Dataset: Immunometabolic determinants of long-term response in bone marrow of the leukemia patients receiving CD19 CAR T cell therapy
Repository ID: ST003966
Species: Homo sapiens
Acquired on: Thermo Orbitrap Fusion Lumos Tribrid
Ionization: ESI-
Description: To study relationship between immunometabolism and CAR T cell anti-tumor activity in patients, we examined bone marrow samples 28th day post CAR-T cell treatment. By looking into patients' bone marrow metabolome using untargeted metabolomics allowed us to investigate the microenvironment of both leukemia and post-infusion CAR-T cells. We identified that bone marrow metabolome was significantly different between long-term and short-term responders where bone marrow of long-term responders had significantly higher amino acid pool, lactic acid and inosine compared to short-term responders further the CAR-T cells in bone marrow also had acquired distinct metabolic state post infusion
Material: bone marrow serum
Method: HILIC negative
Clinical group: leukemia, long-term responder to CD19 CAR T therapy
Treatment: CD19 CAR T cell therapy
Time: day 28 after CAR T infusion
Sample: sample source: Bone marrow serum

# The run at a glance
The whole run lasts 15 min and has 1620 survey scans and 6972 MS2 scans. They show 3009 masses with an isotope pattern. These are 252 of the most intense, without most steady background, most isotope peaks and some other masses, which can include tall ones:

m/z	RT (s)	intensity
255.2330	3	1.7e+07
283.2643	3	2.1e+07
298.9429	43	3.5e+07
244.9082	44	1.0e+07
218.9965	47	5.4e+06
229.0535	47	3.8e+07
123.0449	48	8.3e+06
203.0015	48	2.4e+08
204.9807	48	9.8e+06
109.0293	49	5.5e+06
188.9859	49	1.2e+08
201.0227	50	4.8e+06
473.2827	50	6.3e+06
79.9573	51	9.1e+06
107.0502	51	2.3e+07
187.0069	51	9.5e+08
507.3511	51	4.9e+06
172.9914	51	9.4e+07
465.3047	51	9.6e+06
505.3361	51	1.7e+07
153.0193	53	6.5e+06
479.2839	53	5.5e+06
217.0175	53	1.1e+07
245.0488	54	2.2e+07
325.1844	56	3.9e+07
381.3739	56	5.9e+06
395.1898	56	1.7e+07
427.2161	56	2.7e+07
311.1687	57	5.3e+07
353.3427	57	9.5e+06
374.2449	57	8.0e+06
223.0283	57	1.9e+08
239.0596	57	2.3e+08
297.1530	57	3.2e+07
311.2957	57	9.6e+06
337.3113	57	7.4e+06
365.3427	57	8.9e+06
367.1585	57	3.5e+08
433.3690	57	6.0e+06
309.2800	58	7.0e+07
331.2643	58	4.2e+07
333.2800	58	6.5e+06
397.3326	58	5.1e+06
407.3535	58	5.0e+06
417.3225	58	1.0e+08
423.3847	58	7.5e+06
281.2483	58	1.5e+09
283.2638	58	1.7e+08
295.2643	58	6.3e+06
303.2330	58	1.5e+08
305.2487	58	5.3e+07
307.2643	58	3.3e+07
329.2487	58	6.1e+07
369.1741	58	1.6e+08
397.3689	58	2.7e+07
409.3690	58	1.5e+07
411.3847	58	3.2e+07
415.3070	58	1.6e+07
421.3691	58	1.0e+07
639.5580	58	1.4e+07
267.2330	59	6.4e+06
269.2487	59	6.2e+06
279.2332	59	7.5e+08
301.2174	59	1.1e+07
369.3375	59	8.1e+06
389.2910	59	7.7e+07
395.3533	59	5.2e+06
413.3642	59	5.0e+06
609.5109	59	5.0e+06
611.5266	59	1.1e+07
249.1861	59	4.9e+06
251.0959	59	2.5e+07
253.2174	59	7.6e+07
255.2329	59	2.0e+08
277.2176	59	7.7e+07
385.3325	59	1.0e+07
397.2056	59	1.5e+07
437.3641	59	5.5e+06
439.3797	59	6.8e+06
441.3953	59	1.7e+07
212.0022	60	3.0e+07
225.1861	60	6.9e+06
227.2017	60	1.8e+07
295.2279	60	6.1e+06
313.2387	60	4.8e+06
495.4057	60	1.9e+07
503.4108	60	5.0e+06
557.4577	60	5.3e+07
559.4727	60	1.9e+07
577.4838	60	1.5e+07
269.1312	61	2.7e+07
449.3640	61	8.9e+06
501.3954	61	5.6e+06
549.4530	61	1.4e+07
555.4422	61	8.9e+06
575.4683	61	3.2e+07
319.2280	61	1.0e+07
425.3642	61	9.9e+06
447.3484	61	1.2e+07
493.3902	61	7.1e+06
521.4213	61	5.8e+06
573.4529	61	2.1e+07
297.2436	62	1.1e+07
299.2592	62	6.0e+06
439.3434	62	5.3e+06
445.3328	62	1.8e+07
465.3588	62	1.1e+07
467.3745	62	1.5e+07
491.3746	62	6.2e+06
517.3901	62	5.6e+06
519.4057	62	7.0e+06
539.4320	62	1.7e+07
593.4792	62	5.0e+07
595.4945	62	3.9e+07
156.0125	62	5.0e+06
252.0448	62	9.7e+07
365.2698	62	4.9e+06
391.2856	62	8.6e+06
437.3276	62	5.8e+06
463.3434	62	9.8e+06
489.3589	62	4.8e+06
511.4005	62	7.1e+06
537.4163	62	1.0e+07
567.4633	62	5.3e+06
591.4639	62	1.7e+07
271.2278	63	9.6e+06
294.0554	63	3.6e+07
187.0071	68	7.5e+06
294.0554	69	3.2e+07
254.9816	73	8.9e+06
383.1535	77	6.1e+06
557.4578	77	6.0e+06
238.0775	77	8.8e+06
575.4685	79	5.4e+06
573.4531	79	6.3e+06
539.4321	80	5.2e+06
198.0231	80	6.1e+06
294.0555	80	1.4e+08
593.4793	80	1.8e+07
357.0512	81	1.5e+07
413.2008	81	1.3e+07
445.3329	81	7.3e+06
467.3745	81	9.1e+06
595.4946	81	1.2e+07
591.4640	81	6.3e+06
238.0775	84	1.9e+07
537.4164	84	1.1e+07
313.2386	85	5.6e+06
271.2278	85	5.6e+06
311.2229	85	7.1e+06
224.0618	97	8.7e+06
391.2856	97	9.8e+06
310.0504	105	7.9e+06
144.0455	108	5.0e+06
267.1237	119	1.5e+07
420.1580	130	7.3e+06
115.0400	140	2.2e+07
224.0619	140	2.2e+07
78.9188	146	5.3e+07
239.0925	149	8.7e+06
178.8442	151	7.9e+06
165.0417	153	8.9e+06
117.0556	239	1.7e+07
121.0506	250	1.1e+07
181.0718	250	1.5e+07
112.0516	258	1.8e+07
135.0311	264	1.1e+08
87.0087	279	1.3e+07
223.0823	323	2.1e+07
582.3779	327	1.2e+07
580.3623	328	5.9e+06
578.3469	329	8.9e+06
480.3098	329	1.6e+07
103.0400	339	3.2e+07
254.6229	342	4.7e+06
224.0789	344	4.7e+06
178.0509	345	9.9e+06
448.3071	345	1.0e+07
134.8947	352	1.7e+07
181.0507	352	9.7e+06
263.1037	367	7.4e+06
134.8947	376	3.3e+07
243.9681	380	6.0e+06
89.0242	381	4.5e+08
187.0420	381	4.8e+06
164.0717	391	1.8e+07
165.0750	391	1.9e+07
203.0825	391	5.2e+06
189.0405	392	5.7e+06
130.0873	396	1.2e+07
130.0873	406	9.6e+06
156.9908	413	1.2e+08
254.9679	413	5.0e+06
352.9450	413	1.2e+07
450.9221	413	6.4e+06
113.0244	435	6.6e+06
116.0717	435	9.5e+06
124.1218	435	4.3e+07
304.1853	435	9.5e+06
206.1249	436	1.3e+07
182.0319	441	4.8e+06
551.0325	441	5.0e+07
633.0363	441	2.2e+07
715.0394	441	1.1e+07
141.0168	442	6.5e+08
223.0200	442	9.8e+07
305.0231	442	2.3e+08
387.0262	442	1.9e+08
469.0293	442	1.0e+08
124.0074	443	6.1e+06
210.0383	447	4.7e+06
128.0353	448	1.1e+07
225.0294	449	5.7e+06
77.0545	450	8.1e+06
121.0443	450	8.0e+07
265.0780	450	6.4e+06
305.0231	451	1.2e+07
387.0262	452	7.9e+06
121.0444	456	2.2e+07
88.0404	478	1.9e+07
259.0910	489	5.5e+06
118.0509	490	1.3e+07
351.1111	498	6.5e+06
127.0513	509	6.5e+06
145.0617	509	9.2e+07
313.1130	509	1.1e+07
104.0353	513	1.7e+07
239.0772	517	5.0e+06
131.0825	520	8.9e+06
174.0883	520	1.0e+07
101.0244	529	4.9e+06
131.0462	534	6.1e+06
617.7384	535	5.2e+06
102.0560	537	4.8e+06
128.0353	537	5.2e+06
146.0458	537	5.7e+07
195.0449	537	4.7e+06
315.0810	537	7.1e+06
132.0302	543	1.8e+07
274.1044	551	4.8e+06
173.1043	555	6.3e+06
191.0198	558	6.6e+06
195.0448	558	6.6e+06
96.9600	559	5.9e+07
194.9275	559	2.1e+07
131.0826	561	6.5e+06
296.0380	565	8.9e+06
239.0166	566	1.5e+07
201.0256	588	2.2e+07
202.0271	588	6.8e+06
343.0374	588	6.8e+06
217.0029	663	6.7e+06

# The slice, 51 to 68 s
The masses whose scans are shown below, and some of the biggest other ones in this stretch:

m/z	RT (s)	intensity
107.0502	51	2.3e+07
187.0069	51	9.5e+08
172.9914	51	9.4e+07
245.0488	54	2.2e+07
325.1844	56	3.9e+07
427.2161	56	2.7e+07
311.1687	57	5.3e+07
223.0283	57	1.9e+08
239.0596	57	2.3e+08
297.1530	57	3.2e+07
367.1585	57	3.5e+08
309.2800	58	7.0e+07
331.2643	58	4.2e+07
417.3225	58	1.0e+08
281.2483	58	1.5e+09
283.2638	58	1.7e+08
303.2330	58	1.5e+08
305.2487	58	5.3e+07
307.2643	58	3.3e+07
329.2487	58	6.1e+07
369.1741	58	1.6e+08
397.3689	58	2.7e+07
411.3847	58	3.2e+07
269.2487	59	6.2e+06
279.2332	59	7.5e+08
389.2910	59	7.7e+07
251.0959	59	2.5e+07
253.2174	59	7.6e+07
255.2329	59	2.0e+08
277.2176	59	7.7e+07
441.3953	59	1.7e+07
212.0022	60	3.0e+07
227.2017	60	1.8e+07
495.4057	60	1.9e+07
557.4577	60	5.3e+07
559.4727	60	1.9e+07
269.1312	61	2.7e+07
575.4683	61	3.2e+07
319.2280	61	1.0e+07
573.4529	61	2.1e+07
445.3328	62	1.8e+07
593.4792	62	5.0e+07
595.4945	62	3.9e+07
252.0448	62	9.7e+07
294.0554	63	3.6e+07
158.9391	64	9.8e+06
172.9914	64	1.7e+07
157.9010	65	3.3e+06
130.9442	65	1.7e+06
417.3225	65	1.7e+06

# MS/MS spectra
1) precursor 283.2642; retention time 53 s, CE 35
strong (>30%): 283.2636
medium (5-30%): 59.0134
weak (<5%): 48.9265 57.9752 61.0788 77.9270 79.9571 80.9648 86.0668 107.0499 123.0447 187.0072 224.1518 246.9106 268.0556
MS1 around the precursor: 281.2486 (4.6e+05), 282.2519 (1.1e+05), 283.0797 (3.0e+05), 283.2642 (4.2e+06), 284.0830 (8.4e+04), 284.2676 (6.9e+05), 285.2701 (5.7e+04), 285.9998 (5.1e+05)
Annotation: Ion formula C18H35O2-; adduct and structure open.

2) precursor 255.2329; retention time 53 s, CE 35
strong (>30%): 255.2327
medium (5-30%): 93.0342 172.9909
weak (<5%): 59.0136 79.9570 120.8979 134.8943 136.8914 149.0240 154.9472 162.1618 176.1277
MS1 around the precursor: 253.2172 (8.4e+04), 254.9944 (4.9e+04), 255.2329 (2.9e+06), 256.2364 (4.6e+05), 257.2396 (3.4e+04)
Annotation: Best ion formula, uncertain: C16H31O2-.

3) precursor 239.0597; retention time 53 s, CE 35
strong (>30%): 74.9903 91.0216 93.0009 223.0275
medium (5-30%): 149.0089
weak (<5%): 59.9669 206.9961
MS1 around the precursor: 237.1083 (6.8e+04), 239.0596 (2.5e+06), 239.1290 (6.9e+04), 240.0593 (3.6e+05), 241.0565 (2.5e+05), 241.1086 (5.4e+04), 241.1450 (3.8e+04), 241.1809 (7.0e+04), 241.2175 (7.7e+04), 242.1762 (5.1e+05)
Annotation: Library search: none. Tentative formulas, best first: C8H15O6S-, score 0.42. Precursor loses C6H10O4 to 93.0009.

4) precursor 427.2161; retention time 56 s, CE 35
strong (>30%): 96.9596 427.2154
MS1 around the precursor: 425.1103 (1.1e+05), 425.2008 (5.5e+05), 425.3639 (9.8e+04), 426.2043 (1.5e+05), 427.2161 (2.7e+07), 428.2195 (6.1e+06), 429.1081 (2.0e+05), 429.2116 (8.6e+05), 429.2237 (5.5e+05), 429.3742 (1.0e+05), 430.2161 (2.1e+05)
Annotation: Ion C22H35O6S-, likely [M-H]- of C22H36O6S; structure open.

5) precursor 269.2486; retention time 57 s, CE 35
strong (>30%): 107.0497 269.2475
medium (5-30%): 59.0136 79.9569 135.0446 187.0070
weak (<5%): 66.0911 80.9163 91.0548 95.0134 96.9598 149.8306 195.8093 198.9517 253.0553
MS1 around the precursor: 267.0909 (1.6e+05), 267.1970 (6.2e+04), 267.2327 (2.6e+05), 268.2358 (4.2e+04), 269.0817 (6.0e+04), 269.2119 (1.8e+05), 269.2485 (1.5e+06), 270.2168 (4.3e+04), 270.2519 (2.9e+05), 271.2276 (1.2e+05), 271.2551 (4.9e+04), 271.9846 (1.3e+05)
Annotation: Best ion formula, uncertain: C17H33O2-.

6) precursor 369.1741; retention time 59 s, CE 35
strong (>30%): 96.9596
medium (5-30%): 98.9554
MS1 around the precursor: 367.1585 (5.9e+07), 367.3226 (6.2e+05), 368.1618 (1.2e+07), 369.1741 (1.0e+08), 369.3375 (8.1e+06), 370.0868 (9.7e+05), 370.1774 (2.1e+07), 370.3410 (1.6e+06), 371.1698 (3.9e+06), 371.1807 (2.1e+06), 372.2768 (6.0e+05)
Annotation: [M-H]- of C19H30O5S; best candidate, uncertain: epiandrosterone sulfate, CC12CCC3C(CCC4CC(OS(=O)(=O)O)CCC43C)C1CCC2=O. Class: Steroids and steroid derivatives. A better scan would help confirm this.
Chance of each structure for C19H30O5S [M-H]-:
- epiandrosterone sulfate, CC12CCC3C(CCC4CC(OS(=O)(=O)O)CCC43C)C1CCC2=O: 0.58
- 4-androsten-3beta,17beta-diol 17-sulfate, CC12CCC(O)C=C1CCC1C2CCC2(C)C(OS(=O)(=O)O)CCC12: 0.07
- CC12CCCCC1=CCC1C2CCC2(C(O)OS(=O)(=O)O)CCCC12: 0.06
- other: 0.29

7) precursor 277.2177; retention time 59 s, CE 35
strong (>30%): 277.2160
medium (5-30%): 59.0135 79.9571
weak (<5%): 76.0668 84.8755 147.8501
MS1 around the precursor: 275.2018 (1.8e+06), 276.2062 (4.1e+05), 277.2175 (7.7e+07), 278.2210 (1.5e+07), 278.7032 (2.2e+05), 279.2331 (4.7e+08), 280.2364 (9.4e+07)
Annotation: Ion formula C18H29O2-; adduct and structure open. A better scan would help confirm this.

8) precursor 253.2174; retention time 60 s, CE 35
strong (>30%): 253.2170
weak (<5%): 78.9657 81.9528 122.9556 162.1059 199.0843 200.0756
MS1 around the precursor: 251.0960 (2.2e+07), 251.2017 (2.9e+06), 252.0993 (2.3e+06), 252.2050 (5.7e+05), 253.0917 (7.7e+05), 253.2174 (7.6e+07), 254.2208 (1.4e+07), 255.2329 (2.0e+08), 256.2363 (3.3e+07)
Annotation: Ion formula C16H29O2-; adduct and structure open.

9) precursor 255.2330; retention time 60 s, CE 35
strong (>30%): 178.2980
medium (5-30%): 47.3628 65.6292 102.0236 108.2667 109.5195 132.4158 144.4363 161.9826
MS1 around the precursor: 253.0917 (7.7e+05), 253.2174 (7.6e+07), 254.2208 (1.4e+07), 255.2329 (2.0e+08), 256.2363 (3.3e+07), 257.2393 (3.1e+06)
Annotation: Best ion formula, uncertain: C16H31O2-. A better scan would help confirm this. Much of the strong signal is not assigned to this ion.

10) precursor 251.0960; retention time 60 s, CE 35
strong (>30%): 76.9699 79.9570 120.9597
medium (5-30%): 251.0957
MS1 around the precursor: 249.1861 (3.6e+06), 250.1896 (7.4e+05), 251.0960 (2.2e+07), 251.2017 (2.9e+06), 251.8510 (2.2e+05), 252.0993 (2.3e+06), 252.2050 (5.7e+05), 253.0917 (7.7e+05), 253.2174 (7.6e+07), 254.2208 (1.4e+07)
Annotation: Tentatively 2-octoxy-2-oxoethanesulfonic acid, CCCCCCCCOC(=O)CS(=O)(=O)O or a related isomer (C10H20O5S, [M-H]-). Class: Organic sulfonic acids and derivatives.
Chance of each structure for C10H20O5S [M-H]-:
- 2-octoxy-2-oxoethanesulfonic acid, CCCCCCCCOC(=O)CS(=O)(=O)O: 0.29
- 2-(6-methylheptoxy)-2-oxoethanesulfonic acid, CC(C)CCCCCOC(=O)CS(=O)(=O)O: 0.06
- CCCCC(CC)COC(=O)CS(=O)(=O)O (in silico): 0.05
- other: 0.60

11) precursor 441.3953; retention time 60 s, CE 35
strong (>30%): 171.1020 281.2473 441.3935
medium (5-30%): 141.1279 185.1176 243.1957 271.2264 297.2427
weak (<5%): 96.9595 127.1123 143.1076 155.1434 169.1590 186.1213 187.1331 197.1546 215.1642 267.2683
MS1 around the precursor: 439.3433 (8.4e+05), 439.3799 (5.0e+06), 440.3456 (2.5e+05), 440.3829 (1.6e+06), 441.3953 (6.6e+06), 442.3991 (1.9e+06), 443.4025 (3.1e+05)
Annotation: Tentatively 16,19-dihydroxyheptacosanoic acid, CCCCCCCCC(O)CCC(O)CCCCCCCCCCCCCCC(=O)O or a related isomer (C27H54O4, [M-H]-).

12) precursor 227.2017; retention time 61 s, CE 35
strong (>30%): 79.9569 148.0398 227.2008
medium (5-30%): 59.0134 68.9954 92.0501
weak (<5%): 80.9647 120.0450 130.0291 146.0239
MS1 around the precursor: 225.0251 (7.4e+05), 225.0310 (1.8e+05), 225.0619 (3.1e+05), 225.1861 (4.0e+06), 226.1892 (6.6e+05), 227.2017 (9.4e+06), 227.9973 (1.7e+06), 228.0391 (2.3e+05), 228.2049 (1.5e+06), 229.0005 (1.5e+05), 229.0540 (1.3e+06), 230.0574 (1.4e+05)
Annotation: Ion C14H27O2-, likely [M-H]- of C14H28O2; structure open.

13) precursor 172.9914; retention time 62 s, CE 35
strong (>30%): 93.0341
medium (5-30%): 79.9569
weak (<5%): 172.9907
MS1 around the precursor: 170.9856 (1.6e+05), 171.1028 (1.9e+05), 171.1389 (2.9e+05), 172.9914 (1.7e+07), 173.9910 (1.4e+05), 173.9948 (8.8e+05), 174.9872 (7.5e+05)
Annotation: Phenylsulfate, O=S(=O)(O)Oc1ccccc1; C6H6O4S, [M-H]-. No standard was run. Class: Organic sulfuric acids and derivatives.
Chance of each structure for C6H6O4S [M-H]-:
- Phenylsulfate, O=S(=O)(O)Oc1ccccc1: 0.94
- other: 0.06

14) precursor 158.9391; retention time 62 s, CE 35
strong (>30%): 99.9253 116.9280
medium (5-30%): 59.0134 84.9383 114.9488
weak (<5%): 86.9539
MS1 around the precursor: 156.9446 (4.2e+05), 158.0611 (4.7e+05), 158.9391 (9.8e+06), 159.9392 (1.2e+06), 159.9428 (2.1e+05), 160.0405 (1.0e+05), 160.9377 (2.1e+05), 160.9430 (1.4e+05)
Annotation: Likely inorganic or metal-containing ion.

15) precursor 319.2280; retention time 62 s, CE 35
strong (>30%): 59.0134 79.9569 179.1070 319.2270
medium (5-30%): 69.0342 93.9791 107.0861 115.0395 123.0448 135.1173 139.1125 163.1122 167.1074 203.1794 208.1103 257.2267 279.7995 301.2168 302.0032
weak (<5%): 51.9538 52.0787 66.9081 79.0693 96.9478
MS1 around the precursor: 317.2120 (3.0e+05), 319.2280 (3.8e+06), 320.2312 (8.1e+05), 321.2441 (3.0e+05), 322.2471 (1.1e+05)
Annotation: Tentatively the lipid FA 20:4;O (C20H32O3, [M-H]-).

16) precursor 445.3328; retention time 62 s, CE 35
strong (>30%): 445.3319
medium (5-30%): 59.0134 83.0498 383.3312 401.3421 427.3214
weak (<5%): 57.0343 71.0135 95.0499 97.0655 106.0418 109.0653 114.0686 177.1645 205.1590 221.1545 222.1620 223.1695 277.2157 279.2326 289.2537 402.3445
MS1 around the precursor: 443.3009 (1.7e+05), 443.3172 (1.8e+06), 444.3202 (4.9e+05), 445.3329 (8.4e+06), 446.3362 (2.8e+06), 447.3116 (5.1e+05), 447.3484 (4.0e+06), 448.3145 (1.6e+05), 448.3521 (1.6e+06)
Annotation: Ion C28H45O4-, likely [M-H]- of C28H46O4; structure open.

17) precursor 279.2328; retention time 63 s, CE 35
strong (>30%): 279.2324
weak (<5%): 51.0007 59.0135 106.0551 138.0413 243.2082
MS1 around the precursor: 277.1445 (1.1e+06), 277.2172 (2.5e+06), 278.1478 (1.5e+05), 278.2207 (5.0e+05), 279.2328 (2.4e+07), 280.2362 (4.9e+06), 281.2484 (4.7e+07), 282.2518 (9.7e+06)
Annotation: Best ion formula, uncertain: C18H31O2-. Possibly formed in the source.

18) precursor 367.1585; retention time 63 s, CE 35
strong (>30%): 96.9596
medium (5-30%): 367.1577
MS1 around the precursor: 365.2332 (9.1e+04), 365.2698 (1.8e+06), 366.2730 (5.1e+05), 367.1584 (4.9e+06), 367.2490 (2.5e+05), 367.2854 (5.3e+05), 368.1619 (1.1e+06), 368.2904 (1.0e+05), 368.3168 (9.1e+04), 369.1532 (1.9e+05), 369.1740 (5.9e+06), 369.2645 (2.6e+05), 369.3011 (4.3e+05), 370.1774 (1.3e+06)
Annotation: [M-H]- of C19H28O5S; best candidate, uncertain: dehydroepiandrosterone sulfate, CC12CCC3C(CC=C4CC(OS(=O)(=O)O)CCC43C)C1CCC2=O. Class: Steroids and steroid derivatives. A better scan would help confirm this.
Chance of each structure for C19H28O5S [M-H]-:
- dehydroepiandrosterone sulfate, CC12CCC3C(CC=C4CC(OS(=O)(=O)O)CCC43C)C1CCC2=O: 0.55
- CC1CC2C(CC=C3CC(OS(=O)(=O)O)CCC32C)C2CCC(=O)C12: 0.07
- testosterone sulfate, CC12CCC(=O)C=C1CCC1C2CCC2(C)C(OS(=O)(=O)O)CCC12: 0.03
- other: 0.35

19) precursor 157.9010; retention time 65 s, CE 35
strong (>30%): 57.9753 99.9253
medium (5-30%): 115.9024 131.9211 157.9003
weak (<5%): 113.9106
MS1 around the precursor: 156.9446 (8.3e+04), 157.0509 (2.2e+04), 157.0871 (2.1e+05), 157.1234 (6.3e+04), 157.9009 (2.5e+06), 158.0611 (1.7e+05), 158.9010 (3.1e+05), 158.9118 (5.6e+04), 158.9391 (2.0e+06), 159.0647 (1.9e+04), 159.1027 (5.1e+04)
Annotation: Likely inorganic or metal-containing ion.

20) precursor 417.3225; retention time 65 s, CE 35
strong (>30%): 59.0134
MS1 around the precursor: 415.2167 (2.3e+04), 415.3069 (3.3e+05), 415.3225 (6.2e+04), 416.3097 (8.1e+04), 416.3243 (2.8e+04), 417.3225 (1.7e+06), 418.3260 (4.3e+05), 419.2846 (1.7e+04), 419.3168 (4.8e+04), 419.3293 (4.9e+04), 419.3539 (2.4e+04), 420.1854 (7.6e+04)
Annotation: Ion formula C23H45O6-; adduct and structure open. A better scan would help confirm this.

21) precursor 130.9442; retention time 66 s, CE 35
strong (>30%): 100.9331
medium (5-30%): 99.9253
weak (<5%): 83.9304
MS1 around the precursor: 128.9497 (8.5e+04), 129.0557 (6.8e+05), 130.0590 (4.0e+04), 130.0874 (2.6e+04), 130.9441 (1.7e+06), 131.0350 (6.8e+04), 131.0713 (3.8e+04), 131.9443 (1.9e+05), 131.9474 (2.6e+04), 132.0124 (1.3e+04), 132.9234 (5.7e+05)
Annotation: Likely inorganic or metal-containing ion.

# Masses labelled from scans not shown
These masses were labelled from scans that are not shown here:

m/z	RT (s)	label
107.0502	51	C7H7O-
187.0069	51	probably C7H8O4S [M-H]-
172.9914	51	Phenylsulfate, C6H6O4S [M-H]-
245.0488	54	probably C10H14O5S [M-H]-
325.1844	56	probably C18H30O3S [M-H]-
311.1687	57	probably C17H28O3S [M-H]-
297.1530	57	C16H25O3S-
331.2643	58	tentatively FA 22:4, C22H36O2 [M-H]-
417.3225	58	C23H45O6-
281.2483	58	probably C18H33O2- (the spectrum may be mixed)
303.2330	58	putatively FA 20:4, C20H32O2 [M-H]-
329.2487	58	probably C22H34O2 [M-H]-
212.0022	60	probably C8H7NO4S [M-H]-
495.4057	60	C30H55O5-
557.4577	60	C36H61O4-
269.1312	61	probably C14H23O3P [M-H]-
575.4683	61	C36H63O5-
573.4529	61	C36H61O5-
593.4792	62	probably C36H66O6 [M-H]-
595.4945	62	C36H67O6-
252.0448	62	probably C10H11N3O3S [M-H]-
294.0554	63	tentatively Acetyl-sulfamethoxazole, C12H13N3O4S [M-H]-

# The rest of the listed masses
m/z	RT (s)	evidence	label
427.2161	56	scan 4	probably C22H36O6S [M-H]-
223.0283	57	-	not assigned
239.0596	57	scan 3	not assigned
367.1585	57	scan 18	tentatively dehydroepiandrosterone sulfate, C19H28O5S [M-H]-
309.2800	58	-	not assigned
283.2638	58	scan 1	probably C18H35O2-
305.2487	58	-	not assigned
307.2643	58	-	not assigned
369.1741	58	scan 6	tentatively epiandrosterone sulfate, C19H30O5S [M-H]-
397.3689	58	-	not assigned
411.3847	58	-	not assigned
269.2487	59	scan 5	tentatively C17H33O2-
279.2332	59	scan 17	tentatively C18H31O2-
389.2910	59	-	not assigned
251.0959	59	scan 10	tentatively 2-octoxy-2-oxoethanesulfonic acid or an isomer, C10H20O5S [M-H]-, usually a lab contaminant
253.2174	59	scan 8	probably C16H29O2-
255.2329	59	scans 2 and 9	tentatively C16H31O2-
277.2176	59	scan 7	probably C18H29O2-
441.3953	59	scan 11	tentatively 16,19-dihydroxyheptacosanoic acid or an isomer, C27H54O4 [M-H]-
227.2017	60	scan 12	probably C14H28O2 [M-H]-
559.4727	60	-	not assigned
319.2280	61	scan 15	tentatively FA 20:4;O, C20H32O3 [M-H]-
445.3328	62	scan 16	probably C28H46O4 [M-H]-
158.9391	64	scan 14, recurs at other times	probably an inorganic or metal-containing ion (perhaps background, or a peak's tail)
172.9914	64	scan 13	Phenylsulfate, C6H6O4S [M-H]-
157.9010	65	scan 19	probably an inorganic or metal-containing ion
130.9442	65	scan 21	probably an inorganic or metal-containing ion
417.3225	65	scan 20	probably C23H45O6-